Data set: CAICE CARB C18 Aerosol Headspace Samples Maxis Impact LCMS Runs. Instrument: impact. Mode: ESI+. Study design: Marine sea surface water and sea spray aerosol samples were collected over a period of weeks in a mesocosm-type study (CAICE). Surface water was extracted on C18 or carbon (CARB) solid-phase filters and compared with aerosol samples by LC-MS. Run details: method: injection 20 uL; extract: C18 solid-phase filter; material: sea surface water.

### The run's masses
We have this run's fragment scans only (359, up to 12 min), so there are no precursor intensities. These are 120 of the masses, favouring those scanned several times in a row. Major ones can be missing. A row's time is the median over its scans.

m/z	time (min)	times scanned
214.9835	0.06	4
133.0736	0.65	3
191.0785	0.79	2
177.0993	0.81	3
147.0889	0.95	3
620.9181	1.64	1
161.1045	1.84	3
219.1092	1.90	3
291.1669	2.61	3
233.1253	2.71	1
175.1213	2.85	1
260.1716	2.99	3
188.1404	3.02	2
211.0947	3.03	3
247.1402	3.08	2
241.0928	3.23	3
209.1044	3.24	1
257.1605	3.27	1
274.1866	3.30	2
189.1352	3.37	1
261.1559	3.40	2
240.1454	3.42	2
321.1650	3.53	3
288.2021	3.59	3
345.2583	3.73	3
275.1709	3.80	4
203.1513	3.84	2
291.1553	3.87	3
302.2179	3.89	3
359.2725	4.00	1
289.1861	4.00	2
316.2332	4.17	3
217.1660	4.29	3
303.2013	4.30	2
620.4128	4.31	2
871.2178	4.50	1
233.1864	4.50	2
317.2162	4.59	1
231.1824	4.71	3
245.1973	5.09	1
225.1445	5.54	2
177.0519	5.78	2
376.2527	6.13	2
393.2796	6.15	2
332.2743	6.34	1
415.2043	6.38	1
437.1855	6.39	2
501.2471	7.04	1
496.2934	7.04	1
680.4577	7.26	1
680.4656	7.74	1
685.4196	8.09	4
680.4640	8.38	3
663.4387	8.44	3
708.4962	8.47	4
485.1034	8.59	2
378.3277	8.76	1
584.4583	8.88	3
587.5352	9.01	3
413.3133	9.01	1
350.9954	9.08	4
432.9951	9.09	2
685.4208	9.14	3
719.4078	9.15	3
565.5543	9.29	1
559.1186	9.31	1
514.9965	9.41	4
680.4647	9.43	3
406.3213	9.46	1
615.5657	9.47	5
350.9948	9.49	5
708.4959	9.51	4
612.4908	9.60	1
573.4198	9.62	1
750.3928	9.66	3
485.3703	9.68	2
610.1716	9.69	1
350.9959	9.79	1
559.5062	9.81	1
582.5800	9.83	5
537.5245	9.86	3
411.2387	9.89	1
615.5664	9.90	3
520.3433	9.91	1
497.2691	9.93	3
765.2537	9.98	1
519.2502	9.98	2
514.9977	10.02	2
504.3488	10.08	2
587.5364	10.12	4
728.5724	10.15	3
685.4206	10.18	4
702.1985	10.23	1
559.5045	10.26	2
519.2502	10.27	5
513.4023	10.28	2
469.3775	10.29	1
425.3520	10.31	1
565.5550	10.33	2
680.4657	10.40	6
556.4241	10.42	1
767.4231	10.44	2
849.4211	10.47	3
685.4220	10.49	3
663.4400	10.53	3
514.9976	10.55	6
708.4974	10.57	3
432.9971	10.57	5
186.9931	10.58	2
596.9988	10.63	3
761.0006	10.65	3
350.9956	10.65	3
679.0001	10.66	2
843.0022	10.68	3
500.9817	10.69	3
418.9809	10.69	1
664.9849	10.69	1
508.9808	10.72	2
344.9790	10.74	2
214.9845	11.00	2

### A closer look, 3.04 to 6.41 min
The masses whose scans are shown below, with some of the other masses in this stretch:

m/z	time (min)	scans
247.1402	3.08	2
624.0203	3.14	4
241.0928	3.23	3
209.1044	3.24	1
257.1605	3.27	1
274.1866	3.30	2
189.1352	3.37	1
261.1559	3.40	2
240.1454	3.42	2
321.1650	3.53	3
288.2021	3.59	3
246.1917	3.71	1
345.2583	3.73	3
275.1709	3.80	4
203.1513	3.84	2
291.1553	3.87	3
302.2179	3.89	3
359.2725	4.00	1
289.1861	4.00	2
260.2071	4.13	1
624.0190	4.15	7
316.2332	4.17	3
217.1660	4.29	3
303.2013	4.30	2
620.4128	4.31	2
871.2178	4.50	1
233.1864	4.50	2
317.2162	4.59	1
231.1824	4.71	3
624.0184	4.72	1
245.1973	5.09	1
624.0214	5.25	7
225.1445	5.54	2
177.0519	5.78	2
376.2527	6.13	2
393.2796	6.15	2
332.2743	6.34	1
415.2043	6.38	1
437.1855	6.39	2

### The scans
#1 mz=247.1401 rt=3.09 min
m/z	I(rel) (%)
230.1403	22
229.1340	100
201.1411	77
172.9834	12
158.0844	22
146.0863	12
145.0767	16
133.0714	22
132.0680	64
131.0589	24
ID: Best ion formula, uncertain: C14H19N2O2+. A better scan would help confirm this. (p = 0.70).
Assigned peaks:
- m/z 131.0589 C8H7N2+
- m/z 145.0767 C9H9N2+
- m/z 229.1340 C14H17N2O+ loss of H2O

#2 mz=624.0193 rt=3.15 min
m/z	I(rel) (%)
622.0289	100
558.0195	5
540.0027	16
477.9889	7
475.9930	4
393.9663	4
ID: Likely inorganic or metal-containing ion. A better scan would help confirm this. (p = 0.77)

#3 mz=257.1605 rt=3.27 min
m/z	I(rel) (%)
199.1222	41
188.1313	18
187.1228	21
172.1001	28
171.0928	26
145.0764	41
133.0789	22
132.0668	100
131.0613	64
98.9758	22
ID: Ion C16H21N2O+, likely [M+H]+ of C16H20N2O; structure open. A better scan would help confirm this. (p = 0.89).
Assigned peaks:
- m/z 131.0613 C8H7N2+
- m/z 145.0764 C9H9N2+
- m/z 171.0928 C11H11N2+ loss of C5H10O
- m/z 187.1228 C12H15N2+ loss of C4H6O
- m/z 199.1222 C13H15N2+ loss of C3H6O

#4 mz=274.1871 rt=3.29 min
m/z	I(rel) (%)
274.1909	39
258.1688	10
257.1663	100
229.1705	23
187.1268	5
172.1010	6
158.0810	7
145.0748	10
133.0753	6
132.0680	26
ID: Appears at about the same time as scan 3, and together they fit one molecule, C16H20N2O, as [M+H]+ there and [M+NH4]+ here. The ion is then C16H24N3O+.
Structure candidates for C16H23N3O [M+H]+, most likely first:
- 16% NC(=O)CCCCCCCCc1nc2ccccc2[nH]1 (in silico)
- 84% not listed
Assigned peaks:
- m/z 133.0753 C8H9N2+
- m/z 145.0748 C9H9N2+
- m/z 229.1705 C15H21N2+ loss of CH3NO
- m/z 257.1663 C16H21N2O+ loss of NH3
- m/z 274.1909 C16H24N3O+ precursor

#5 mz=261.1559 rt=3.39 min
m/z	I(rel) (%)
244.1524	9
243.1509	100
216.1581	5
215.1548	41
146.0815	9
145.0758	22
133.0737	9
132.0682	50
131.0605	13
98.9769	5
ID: Ion C15H21N2O2+, likely [M+H]+ of C15H20N2O2; structure open. (p = 0.78).
Assigned peaks:
- m/z 131.0605 C8H7N2+
- m/z 145.0758 C9H9N2+
- m/z 215.1548 C14H19N2+ loss of CH2O2
- m/z 243.1509 C15H19N2O+ loss of H2O

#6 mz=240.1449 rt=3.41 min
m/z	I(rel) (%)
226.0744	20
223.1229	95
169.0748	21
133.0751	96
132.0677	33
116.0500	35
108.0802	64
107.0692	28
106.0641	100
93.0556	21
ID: Small ions: 116.0500 C8H6N+. Formula: undetermined. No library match.

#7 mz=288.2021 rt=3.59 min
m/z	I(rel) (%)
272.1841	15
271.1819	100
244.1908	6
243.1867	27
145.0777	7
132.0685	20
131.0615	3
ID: Ion C17H26N3O+, likely [M+H]+ of C17H25N3O; structure open. (p = 0.73).
Assigned peaks:
- m/z 145.0777 C9H9N2+
- m/z 243.1867 C16H23N2+ loss of CH3NO
- m/z 271.1819 C17H23N2O+ loss of NH3

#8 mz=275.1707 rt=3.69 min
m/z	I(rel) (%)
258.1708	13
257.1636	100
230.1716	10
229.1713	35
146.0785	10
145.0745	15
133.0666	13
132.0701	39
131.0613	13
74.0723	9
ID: Ion C16H23N2O2+, likely [M+H]+ of C16H22N2O2; structure open. A better scan would help confirm this. (p = 0.73).
Assigned peaks:
- m/z 131.0613 C8H7N2+
- m/z 133.0666 C9H9O+
- m/z 145.0745 C9H9N2+
- m/z 229.1713 C15H21N2+ loss of CH2O2
- m/z 257.1636 C16H21N2O+ loss of H2O

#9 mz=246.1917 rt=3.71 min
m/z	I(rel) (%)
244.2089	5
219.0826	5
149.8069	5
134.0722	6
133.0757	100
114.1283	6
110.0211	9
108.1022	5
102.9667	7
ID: Small ions: 114.1283 C7H16N+. Formula: undetermined. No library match.

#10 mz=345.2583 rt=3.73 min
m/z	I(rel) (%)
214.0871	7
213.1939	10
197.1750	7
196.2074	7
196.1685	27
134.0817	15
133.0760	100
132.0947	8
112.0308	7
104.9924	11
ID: Formula: undetermined. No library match.

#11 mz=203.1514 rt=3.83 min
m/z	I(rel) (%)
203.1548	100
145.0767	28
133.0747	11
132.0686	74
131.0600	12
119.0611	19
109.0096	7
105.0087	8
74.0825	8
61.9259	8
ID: Ion C13H19N2+, likely [M+H]+ of C13H18N2; structure open. (p = 0.82).
Structure candidates for C13H18N2 [M+H]+, most likely first:
- 20% 2-hexyl-1H-benzimidazole, CCCCCCc1nc2ccccc2[nH]1
- 80% not listed
Assigned peaks:
- m/z 119.0611 C7H7N2+ loss of C6H12
- m/z 131.0600 C8H7N2+ loss of C5H12
- m/z 145.0767 C9H9N2+ loss of C4H10
- m/z 203.1548 C13H19N2+ precursor

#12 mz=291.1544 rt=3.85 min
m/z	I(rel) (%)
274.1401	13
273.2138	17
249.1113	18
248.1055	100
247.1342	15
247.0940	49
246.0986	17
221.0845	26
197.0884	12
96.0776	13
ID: Likely metal adduct ion. A better scan would help confirm this. (p = 0.74)

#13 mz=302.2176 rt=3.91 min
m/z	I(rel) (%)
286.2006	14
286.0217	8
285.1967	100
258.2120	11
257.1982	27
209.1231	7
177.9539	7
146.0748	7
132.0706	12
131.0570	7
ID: Ion C18H28N3O+, likely [M+H]+ of C18H27N3O; structure open. A better scan would help confirm this. (p = 0.84).
Structure candidates for C18H27N3O [M+H]+, most likely first:
- 17% NC(=O)CCCCCCCCCCc1nc2ccccc2[nH]1 (in silico)
- 83% not listed
Assigned peaks:
- m/z 285.1967 C18H25N2O+ loss of NH3

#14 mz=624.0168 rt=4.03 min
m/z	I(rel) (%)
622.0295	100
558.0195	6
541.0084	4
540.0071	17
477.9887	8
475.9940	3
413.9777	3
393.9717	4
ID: Likely inorganic or metal-containing ion. A better scan would help confirm this. (p = 0.73)

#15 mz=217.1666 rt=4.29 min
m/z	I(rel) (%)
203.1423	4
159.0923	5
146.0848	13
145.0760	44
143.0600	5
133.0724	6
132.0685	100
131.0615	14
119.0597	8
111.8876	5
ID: [M+H]+ of C14H20N2; best candidate, uncertain: 2-heptyl-1H-benzimidazole, CCCCCCCc1nc2ccccc2[nH]1. A better scan would help confirm this. (p = 0.62).
Structure candidates for C14H20N2 [M+H]+, most likely first:
- 62% 2-heptyl-1H-benzimidazole, CCCCCCCc1nc2ccccc2[nH]1
- 38% not listed
Assigned peaks:
- m/z 119.0597 C7H7N2+ loss of C7H14
- m/z 131.0615 C8H7N2+ loss of C6H14
- m/z 145.0760 C9H9N2+ loss of C5H12
- m/z 159.0923 C10H11N2+ loss of C4H10

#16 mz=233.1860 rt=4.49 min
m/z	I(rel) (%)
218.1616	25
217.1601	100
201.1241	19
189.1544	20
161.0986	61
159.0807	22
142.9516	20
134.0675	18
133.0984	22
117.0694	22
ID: The ion is C16H25O+. A better scan would help confirm this.

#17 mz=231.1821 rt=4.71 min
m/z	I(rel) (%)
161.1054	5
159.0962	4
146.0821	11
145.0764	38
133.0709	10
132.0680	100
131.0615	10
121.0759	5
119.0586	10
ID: [M+H]+ of C15H22N2; best candidate, uncertain: 2-octyl-1H-benzimidazole, CCCCCCCCc1nc2ccccc2[nH]1. A better scan would help confirm this. (p = 0.56).
Structure candidates for C15H22N2 [M+H]+, most likely first:
- 56% 2-octyl-1H-benzimidazole, CCCCCCCCc1nc2ccccc2[nH]1
- 44% not listed
Assigned peaks:
- m/z 119.0586 C7H7N2+
- m/z 121.0759 C7H9N2+
- m/z 131.0615 C8H7N2+
- m/z 145.0764 C9H9N2+ loss of C6H14

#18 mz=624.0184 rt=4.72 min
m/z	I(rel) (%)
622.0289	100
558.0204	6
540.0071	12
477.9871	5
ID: Likely inorganic or metal-containing ion. A better scan would help confirm this. (p = 0.76)

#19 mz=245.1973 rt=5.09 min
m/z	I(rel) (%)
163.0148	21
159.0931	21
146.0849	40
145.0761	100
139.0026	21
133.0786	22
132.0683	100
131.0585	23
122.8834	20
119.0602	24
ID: The ion is C16H25N2+. A better scan would help confirm this.

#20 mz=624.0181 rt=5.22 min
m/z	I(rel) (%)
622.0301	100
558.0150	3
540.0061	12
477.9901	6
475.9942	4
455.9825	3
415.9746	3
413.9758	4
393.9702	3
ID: Likely inorganic or metal-containing ion. A better scan would help confirm this. (p = 0.77)

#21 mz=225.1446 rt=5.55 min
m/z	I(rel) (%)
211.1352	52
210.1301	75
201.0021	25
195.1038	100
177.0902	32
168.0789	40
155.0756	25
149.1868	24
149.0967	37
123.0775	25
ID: Best ion formula, uncertain: C13H21O3+. A better scan would help confirm this.

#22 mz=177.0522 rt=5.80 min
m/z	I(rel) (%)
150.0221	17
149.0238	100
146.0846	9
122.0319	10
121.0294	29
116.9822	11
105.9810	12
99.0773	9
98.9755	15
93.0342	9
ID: The ion is C10H9O3+. A better scan would help confirm this. (p = 0.97).
Structure candidates for C10H10O4 [M+H-H2O]+, most likely first:
- 32% Monoethyl phthalate, CCOC(=O)c1ccccc1C(=O)O
- 68% not listed
Assigned peaks:
- m/z 93.0342 C6H5O+ loss of C4H4O2
- m/z 121.0294 C7H5O2+ loss of C3H4O
- m/z 149.0238 C8H5O3+ loss of C2H4

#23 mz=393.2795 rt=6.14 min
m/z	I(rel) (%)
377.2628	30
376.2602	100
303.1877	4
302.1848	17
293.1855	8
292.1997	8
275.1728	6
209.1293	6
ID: [M+NH4]+ of C21H33N3O3; best candidate, uncertain: CC(C)(C)C(=O)Nc1cc(NC(=O)C(C)(C)C)cc(NC(=O)C(C)(C)C)c1. (p = 0.67). Likely class: Benzene and substituted derivatives.
Structure candidates for C21H33N3O3 [M+NH4]+, most likely first:
- 67% CC(C)(C)C(=O)Nc1cc(NC(=O)C(C)(C)C)cc(NC(=O)C(C)(C)C)c1
- 5% N-[3,5-bis(2-methylbutanoylamino)phenyl]-2-methylbutanamide, CCC(C)C(=O)Nc1cc(NC(=O)C(C)CC)cc(NC(=O)C(C)CC)c1
- 28% not listed
Assigned peaks:
- m/z 209.1293 C11H17N2O2+
- m/z 275.1728 C16H23N2O2+
- m/z 292.1997 C16H26N3O2+
- m/z 293.1855 C16H25N2O3+
- m/z 376.2602 C21H34N3O3+ loss of NH3

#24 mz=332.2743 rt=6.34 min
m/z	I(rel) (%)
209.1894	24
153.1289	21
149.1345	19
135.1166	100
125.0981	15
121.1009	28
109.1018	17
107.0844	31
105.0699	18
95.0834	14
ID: Ion C18H38NO4+, likely [M+NH4]+ of C18H34O4; structure open. (p = 0.84).
Assigned peaks:
- m/z 105.0699 C8H9+
- m/z 107.0844 C8H11+
- m/z 109.1018 C8H13+
- m/z 121.1009 C9H13+
- m/z 135.1166 C10H15+
- m/z 153.1289 C10H17O+

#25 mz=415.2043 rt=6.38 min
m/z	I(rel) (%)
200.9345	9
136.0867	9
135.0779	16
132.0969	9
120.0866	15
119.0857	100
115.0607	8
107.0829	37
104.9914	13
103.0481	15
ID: Best ion formula, uncertain: C22H32NaO6+. (p = 0.58).
Assigned peaks:
- m/z 119.0857 C9H11+
- m/z 135.0779 C7H12NaO+

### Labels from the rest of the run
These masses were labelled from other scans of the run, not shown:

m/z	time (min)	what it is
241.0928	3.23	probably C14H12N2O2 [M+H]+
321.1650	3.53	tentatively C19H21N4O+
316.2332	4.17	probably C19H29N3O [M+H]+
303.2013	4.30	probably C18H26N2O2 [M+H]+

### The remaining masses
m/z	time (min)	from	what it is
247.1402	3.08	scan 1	tentatively C14H19N2O2+
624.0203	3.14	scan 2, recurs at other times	probably an inorganic or metal-containing ion (perhaps background, or a peak's tail)
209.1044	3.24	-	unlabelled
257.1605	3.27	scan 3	probably C16H20N2O [M+H]+
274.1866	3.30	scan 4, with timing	probably [M+NH4]+ of the molecule that gives 257.1605 (C16H20N2O)
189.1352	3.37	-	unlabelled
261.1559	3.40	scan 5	probably C15H20N2O2 [M+H]+
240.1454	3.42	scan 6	unlabelled
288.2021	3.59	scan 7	probably C17H25N3O [M+H]+
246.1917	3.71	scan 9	unlabelled
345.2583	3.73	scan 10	unlabelled
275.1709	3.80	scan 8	probably C16H22N2O2 [M+H]+
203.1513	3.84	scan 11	probably C13H18N2 [M+H]+
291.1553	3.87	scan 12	probably a metal adduct ion
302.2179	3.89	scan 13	probably C18H27N3O [M+H]+
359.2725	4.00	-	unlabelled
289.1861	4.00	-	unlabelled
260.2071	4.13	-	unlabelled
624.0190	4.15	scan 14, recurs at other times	probably an inorganic or metal-containing ion (perhaps background, or a peak's tail)
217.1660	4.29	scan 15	tentatively 2-heptyl-1H-benzimidazole, C14H20N2 [M+H]+
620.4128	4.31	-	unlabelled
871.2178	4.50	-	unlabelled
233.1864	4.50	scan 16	probably C16H25O+
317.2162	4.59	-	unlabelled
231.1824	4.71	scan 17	tentatively 2-octyl-1H-benzimidazole, C15H22N2 [M+H]+
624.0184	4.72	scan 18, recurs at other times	probably an inorganic or metal-containing ion (perhaps background, or a peak's tail)
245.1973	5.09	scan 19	probably C16H25N2+
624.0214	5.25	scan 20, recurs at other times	probably an inorganic or metal-containing ion (perhaps background, or a peak's tail)
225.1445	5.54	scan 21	tentatively C13H21O3+
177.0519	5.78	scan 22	probably C10H9O3+
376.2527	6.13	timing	probably [M+H]+ of the molecule that gives 393.2796 (C21H33N3O3), usually a lab contaminant
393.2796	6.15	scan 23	tentatively CC(C)(C)C(=O)Nc1cc(NC(=O)C(C)(C)C)cc(NC(=O)C(C)(C)C)c1, C21H33N3O3 [M+NH4]+, usually a lab contaminant
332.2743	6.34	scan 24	probably C18H34O4 [M+NH4]+
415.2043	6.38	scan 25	tentatively C22H32NaO6+
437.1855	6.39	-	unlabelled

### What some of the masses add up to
- At 3.27 min, 2 masses probably come from one molecule, C16H20N2O: 257.1605 [M+H]+ and 274.1866 [M+NH4]+.
- At 6.15 min, 2 masses probably come from one molecule, tentatively CC(C)(C)C(=O)Nc1cc(NC(=O)C(C)(C)C)cc(NC(=O)C(C)(C)C)c1 (C21H33N3O3), usually a lab contaminant: 393.2796 [M+NH4]+ and 376.2527 [M+H]+.